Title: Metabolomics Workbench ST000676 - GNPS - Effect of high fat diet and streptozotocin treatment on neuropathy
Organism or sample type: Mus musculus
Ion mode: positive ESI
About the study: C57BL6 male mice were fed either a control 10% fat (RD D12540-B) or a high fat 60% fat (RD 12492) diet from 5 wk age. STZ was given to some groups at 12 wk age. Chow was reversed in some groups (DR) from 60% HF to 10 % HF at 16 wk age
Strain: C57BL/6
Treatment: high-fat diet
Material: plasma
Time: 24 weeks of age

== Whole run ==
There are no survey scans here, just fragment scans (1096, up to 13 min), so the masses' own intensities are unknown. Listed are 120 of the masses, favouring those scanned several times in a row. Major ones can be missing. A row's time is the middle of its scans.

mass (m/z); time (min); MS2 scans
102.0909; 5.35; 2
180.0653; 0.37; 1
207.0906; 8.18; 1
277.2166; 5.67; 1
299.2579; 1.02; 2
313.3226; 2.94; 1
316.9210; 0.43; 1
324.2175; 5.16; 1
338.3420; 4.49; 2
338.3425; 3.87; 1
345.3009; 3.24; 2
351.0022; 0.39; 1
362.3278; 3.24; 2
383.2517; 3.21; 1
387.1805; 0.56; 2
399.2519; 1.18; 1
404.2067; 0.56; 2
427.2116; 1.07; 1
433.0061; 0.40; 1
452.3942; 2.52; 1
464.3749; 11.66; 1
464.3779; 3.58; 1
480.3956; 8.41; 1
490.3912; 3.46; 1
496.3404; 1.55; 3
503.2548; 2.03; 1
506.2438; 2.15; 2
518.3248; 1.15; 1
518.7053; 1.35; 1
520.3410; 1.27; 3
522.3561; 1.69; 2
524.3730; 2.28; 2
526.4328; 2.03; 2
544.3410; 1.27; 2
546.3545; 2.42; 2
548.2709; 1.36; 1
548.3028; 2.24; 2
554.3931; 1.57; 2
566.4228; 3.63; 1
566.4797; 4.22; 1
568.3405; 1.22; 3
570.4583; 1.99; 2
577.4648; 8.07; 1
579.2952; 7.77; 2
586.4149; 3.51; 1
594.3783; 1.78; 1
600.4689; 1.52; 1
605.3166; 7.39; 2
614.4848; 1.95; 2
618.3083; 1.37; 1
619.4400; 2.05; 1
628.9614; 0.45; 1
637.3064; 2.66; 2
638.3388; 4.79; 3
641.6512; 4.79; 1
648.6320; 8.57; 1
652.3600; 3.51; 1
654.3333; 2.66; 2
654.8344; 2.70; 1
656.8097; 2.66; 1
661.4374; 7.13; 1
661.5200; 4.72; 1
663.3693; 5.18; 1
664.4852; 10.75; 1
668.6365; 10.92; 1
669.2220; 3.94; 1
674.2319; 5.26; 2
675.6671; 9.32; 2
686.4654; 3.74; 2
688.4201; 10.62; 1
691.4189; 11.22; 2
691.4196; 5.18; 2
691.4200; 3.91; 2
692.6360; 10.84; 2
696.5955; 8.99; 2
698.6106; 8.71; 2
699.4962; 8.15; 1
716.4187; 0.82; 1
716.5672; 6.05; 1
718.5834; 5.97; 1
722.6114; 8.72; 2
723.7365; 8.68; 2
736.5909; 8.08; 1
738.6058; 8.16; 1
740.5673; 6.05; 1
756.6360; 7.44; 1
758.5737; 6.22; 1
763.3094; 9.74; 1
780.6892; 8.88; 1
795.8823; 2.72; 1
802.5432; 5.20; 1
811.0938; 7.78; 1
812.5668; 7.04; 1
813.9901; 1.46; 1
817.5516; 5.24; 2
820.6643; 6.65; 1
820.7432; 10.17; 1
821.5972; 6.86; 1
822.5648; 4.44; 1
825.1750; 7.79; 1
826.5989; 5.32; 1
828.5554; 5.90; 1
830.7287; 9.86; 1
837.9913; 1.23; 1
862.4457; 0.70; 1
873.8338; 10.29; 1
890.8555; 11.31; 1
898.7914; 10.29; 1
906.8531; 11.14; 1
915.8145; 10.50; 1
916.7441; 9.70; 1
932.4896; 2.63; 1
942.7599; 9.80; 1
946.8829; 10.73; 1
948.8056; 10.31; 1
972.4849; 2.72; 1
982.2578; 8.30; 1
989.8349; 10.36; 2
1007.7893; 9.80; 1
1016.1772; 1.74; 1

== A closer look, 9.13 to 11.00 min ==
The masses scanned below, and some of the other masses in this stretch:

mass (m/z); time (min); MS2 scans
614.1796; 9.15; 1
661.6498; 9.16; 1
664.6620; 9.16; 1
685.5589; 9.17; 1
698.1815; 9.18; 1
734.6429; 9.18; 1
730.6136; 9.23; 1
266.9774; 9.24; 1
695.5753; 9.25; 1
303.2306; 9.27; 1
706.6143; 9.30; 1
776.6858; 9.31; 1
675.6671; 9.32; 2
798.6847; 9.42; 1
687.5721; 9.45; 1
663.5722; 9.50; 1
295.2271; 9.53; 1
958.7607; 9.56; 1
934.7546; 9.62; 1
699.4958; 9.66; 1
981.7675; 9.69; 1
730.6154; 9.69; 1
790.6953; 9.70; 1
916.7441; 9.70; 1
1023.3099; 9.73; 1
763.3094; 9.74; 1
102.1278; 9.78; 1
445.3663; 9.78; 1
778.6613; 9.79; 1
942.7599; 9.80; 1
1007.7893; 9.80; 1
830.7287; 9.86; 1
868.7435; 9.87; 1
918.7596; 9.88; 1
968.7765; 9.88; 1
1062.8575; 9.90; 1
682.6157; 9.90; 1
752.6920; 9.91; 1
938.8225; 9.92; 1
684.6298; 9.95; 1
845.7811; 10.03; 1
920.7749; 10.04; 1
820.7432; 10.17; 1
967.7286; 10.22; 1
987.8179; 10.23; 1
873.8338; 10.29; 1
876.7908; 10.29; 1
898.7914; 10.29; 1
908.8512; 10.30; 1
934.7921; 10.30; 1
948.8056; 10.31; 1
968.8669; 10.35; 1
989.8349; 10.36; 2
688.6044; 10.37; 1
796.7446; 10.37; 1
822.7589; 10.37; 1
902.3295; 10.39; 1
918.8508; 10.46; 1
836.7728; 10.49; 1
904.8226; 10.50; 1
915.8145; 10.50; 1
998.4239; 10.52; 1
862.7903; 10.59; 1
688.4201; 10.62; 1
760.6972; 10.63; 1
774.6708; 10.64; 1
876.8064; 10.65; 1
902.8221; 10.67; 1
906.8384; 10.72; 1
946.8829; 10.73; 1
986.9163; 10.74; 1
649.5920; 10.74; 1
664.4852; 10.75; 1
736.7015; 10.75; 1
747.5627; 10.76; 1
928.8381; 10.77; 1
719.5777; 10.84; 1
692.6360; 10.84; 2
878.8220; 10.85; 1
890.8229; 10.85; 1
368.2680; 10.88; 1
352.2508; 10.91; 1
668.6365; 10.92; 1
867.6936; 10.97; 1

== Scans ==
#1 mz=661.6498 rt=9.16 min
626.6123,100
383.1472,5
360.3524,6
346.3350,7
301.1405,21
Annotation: Reads as inorganic or metal-containing ion. A better scan would help confirm this.

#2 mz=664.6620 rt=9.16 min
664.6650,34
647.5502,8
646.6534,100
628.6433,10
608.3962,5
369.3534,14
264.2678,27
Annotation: C43H86NO3+; most likely C43H85NO3 as [M+H]+. No structure assigned.
Peak assignments: 264.2678: C18H34N+ | 628.6433: C43H82NO+ loss of 2 H2O | 646.6534: C43H84NO2+ loss of H2O | 664.6650: precursor

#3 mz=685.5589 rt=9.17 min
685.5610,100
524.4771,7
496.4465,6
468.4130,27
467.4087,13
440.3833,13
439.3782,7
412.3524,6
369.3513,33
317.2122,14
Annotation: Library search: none. Formula candidates: C40H77O8+ 0.23.

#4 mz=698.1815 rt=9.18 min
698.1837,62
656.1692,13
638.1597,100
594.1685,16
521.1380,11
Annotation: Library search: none. No formula scored well. Losses from the precursor: C2H2O to 656.1692, C2H4O2 to 638.1597.

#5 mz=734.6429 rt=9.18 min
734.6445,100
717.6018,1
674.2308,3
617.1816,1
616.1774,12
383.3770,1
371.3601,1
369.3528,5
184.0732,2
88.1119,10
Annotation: Ion formula probably C49H84NO3+. A better scan would help confirm this.

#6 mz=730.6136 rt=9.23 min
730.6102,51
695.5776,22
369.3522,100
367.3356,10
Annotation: Likely the lipid CE 22:6;O (C49H76O3, [M+NH4]+).
Peak assignments: 367.3356: C27H43+ | 369.3522: C27H45+ | 695.5776: C49H75O2+ loss of H2O + NH3 | 730.6102: precursor

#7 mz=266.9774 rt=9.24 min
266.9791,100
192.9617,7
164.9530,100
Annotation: Reads as inorganic or metal-containing ion.

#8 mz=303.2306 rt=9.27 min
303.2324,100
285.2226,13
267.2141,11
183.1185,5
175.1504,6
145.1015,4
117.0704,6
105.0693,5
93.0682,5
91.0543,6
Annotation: Ion formula probably C20H31O2+.
Peak assignments: 91.0543: C7H7+ | 93.0682: C7H9+ | 105.0693: C8H9+ loss of C12H22O2 | 117.0704: C9H9+ loss of C11H22O2 | 145.1015: C11H13+ loss of C9H18O2 | 285.2226: C20H29O+ loss of H2O | 303.2324: precursor

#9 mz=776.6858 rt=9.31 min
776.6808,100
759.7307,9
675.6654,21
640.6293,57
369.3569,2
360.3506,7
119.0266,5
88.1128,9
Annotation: Ion formula probably C48H90NO6+.
Peak assignments: 675.6654: C45H87O3+ loss of C3H3NO3 | 776.6808: precursor

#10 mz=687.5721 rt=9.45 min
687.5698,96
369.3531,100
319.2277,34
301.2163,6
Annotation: Ion formula probably C47H75O3+. This ion alone may not settle the call.
Peak assignments: 301.2163: C20H29O2+ | 319.2277: C20H31O3+ | 369.3531: C27H45+ | 687.5698: precursor

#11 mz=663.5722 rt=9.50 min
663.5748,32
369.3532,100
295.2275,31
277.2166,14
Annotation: C45H75O3+; most likely C45H74O3 as [M+H]+. No structure assigned. Likely class: Steroids and steroid derivatives.
Peak assignments: 277.2166: C18H29O2+ | 295.2275: C18H31O3+ | 369.3532: C27H45+ | 663.5748: precursor
Chance of each structure for C45H74O3 [M+H]+: CCCCCc1oc(CCCCCCC(=O)OC2CCC3(C)C(=CCC4C3CCC3(C)C(C(C)CCCC(C)C)CCC43)C2)c(C)c1C (14%) | something else (86%)

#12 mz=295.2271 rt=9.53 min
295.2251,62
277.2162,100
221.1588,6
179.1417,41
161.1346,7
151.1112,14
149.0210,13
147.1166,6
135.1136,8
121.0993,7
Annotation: The ion is C18H31O3+. A better scan would help confirm this.
Peak assignments: 121.0993: C9H13+ loss of C9H18O3 | 147.1166: C11H15+ loss of C7H16O3 | 151.1112: C10H15O+ loss of C8H16O2 | 179.1417: C12H19O+ loss of C6H12O2 | 277.2162: C18H29O2+ loss of H2O | 295.2251: precursor

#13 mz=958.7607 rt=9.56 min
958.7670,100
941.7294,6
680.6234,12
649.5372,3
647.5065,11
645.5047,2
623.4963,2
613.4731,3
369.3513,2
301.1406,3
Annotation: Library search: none. No formula scored well. Losses from the precursor: NH3 to 941.7294.

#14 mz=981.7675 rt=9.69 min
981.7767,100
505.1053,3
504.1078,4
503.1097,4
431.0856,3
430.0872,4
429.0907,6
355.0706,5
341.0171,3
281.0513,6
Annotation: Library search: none. No formula scored well.

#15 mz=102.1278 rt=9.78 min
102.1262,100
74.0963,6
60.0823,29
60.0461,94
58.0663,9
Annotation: C6H16N+; most likely C6H15N as [M+H]+. No structure assigned. Much of the strong signal is not assigned to this ion.

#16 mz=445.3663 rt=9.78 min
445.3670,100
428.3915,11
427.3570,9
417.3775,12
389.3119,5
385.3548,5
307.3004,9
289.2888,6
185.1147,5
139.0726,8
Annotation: Reads as siloxane background ion. A better scan would help confirm this.

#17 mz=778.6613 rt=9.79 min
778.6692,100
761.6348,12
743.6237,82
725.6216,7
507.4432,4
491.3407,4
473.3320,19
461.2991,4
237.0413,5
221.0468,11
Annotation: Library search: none. No formula scored well. Losses from the precursor: NH3 to 761.6348, H2O + NH3 to 743.6237.

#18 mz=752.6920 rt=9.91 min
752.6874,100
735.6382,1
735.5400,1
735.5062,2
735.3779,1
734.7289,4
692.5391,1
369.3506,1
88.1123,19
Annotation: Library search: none. Formula candidates: C50H90NO3+ 0.21. Small ions: 88.1123 C5H14N+.

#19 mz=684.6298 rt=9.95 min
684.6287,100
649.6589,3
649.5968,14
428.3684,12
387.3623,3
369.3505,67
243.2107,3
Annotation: C45H82NO3+; most likely C45H78O3 as [M+NH4]+. No structure assigned.
Peak assignments: 243.2107: C18H27+ | 369.3505: C27H45+ | 387.3623: C27H47O+ | 649.5968: C45H77O2+ loss of H2O + NH3 | 684.6287: precursor

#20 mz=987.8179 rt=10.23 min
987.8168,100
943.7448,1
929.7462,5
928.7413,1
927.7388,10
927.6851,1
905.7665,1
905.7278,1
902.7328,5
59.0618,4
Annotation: A weak lead: PS O-50:2, C56H108NO9P, [M+NH4]+. A better scan would help confirm this.
Peak assignments: 59.0618: C2H7N2+ | 902.7328: C55H101NO6P+ | 927.7388: C54H104O9P+ loss of C2H8N2 | 929.7462: C54H106O9P+ loss of C2H6N2 | 943.7448: C53H104N2O9P+ loss of C3H8 | 987.8168: precursor

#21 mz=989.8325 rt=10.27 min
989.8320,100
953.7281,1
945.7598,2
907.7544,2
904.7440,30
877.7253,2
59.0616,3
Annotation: Ion formula probably C63H109N2O6+. This ion alone may not settle the call.
Peak assignments: 59.0616: C2H7N2+ | 877.7253: C57H97O6+ loss of C6H12N2 | 945.7598: C60H101N2O6+ loss of C3H8 | 989.8320: precursor

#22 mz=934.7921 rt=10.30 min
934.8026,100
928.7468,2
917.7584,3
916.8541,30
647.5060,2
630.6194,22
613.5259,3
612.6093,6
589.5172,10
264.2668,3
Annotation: The ion is C60H104NO6+. Likely class: Glycerolipids.
Peak assignments: 264.2668: C18H34N+ | 589.5172: C38H69O4+ | 612.6093: C42H78NO+ | 630.6194: C42H80NO2+ | 647.5060: C43H67O4+ | 917.7584: C60H101O6+ loss of NH3

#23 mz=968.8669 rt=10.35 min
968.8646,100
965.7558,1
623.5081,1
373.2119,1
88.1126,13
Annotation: Ion formula probably C62H114NO6+. A better scan would help confirm this.
Peak assignments: 373.2119: C26H29O2+ | 968.8646: precursor

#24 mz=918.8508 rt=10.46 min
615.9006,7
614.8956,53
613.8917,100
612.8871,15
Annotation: Ion formula probably C58H112NO6+. A better scan would help confirm this. Much of the strong signal is not assigned to this ion.

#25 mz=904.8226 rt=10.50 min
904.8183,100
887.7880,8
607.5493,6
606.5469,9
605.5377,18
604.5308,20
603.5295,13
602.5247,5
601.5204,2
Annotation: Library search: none. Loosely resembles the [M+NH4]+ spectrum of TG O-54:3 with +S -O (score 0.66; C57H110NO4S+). No formula scored well. Losses from the precursor: NH3 to 887.7880.

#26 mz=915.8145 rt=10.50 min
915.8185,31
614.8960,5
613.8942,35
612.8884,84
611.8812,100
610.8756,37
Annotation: Ion formula probably C57H107N2O6+. This ion alone may not settle the call. Much of the strong signal is not assigned to this ion.

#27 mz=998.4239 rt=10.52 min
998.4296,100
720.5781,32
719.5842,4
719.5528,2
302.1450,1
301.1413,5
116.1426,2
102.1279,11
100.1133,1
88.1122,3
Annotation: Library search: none. No formula scored well. Small ions: 116.1426 C7H18N+, 102.1279 C6H16N+, 88.1122 C5H14N+.

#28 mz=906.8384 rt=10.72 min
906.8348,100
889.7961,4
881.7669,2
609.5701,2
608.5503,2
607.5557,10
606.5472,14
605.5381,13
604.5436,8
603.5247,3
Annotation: Ion formula probably C57H110NO6+. The selected precursor is its M+2 isotope peak.

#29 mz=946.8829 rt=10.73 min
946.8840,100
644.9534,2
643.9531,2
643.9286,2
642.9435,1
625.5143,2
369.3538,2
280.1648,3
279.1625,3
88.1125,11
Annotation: Ion formula probably C60H116NO6+.
Peak assignments: 369.3538: C27H45+ | 946.8840: precursor

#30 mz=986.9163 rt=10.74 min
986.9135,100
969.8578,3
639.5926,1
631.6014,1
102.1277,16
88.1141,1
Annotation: Ion formula probably C63H120NO6+.
Peak assignments: 631.6014: C42H79O3+ | 639.5926: C40H79O5+ | 986.9135: precursor

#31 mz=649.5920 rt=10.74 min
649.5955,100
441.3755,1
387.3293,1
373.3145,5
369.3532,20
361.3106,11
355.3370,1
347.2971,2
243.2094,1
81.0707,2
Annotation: A weak lead: CE 18:2, C45H76O2, [M+H]+.
Peak assignments: 81.0707: C6H9+ | 243.2094: C18H27+ | 347.2971: C23H39O2+ | 355.3370: C26H43+ | 361.3106: C24H41O2+ | 369.3532: C27H45+ | 441.3755: C30H49O2+ | 649.5955: precursor

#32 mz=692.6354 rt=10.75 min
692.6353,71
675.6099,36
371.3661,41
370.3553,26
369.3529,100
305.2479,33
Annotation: [M+NH4]+ of CE 20:3, C47H78O2 (rule-based lipid annotation).
Peak assignments: 305.2479: C20H33O2+ | 369.3529: C27H45+ | 371.3661: C27H47+ | 675.6099: C47H79O2+ loss of NH3 | 692.6353: precursor

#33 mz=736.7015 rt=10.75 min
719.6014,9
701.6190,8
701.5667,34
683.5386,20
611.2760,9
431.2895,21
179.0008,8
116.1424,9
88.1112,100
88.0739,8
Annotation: Ion formula probably C50H90NO2+. A better scan would help confirm this.

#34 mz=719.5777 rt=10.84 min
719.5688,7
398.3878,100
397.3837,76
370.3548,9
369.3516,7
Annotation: Appears at about the same time as scan 32, and the two masses fit one molecule, C47H78O2, as [M+NH4]+ there and [M+2Na-H]+ here. Going by this scan only: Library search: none. Formula candidates: C51H75O2+ 0.25; C44H79O7+ 0.12.

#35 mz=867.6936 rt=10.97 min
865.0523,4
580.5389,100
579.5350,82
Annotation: Ion formula probably C53H96KO6+.
Peak assignments: 579.5350: C37H71O4+

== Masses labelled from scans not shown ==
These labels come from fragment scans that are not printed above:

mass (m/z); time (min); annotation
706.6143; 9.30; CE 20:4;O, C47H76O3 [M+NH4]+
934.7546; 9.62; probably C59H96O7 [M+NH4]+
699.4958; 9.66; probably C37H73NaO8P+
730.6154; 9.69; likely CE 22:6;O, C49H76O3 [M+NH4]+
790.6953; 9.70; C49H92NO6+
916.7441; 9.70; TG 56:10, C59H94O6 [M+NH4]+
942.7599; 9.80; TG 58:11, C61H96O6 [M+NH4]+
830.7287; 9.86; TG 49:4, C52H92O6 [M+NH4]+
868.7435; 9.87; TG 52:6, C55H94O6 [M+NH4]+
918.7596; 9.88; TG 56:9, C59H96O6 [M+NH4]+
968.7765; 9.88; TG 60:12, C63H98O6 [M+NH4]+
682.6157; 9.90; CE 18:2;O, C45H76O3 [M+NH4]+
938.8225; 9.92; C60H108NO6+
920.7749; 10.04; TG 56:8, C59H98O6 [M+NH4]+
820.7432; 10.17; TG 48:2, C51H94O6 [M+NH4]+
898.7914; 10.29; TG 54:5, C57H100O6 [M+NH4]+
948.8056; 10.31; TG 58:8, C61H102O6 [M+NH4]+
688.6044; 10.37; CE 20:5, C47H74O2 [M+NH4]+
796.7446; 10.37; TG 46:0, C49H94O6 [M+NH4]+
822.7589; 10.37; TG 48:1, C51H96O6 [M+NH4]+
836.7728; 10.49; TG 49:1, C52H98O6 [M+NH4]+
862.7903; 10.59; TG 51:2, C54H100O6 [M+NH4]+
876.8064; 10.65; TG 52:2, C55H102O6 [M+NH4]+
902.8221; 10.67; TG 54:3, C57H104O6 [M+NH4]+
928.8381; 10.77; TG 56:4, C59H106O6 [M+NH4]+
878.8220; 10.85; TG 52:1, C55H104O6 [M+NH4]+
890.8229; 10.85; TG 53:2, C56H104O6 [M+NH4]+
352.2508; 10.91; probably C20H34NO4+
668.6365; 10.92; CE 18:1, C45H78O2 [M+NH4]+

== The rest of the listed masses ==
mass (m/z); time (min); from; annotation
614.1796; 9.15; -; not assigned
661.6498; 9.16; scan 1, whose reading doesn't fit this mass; not assigned
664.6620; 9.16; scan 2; probably C43H85NO3 [M+H]+
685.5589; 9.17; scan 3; not assigned
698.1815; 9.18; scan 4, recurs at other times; not assigned (perhaps background, or a peak's tail)
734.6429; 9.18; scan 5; tentatively C49H84NO3+
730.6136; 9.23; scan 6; likely CE 22:6;O, C49H76O3 [M+NH4]+
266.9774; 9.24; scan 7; probably an inorganic or metal-containing ion
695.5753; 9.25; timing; probably [M+H-H2O]+ of the molecule that gives 730.6136 (likely CE 22:6;O)
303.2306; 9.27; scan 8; tentatively C20H31O2+
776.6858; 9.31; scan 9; tentatively C48H90NO6+
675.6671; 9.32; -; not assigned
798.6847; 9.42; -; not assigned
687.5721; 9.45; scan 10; tentatively C47H75O3+
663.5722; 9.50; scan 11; probably C45H74O3 [M+H]+
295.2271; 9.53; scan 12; probably C18H31O3+
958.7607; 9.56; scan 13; not assigned
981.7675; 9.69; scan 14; not assigned
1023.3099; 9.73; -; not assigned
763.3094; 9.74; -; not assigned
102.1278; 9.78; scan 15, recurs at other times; probably C6H15N [M+H]+ (the spectrum may be mixed) (perhaps background, or a peak's tail)
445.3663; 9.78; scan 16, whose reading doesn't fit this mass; not assigned
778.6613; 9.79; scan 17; not assigned
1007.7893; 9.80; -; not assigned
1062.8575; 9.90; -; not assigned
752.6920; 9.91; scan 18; not assigned
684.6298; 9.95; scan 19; probably C45H78O3 [M+NH4]+
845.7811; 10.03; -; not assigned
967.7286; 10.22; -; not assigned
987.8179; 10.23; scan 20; tentatively PS O-50:2, C56H108NO9P [M+NH4]+
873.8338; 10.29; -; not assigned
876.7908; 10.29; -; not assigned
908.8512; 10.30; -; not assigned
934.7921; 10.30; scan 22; C60H104NO6+
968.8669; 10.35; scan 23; tentatively C62H114NO6+
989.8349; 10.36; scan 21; tentatively C63H109N2O6+
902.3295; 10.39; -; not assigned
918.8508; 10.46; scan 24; tentatively C58H112NO6+ (the spectrum may be mixed)
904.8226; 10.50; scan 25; not assigned
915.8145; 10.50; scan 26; tentatively C57H107N2O6+ (the spectrum may be mixed)
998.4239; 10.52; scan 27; not assigned
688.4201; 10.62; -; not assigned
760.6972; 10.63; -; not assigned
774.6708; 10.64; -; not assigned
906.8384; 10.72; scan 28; perhaps an isotope peak of C57H110NO6+
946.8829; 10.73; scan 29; tentatively C60H116NO6+
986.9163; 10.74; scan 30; tentatively C63H120NO6+
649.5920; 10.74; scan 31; tentatively CE 18:2, C45H76O2 [M+H]+
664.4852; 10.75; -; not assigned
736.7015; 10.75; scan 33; tentatively C50H90NO2+
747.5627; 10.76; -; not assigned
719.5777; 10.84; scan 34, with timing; probably [M+2Na-H]+ of the molecule that gives 692.6360 (CE 20:3)
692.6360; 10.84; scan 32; CE 20:3, C47H78O2 [M+NH4]+
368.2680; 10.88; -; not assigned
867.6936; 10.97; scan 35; tentatively C53H96KO6+

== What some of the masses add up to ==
- At 9.23 min, 2 masses probably come from one molecule, likely CE 22:6;O (C49H76O3): 730.6136 [M+NH4]+ and 695.5753 [M+H-H2O]+.
- At 10.84 min, 2 masses probably come from one molecule, CE 20:3 (C47H78O2): 692.6360 [M+NH4]+ and 719.5777 [M+2Na-H]+.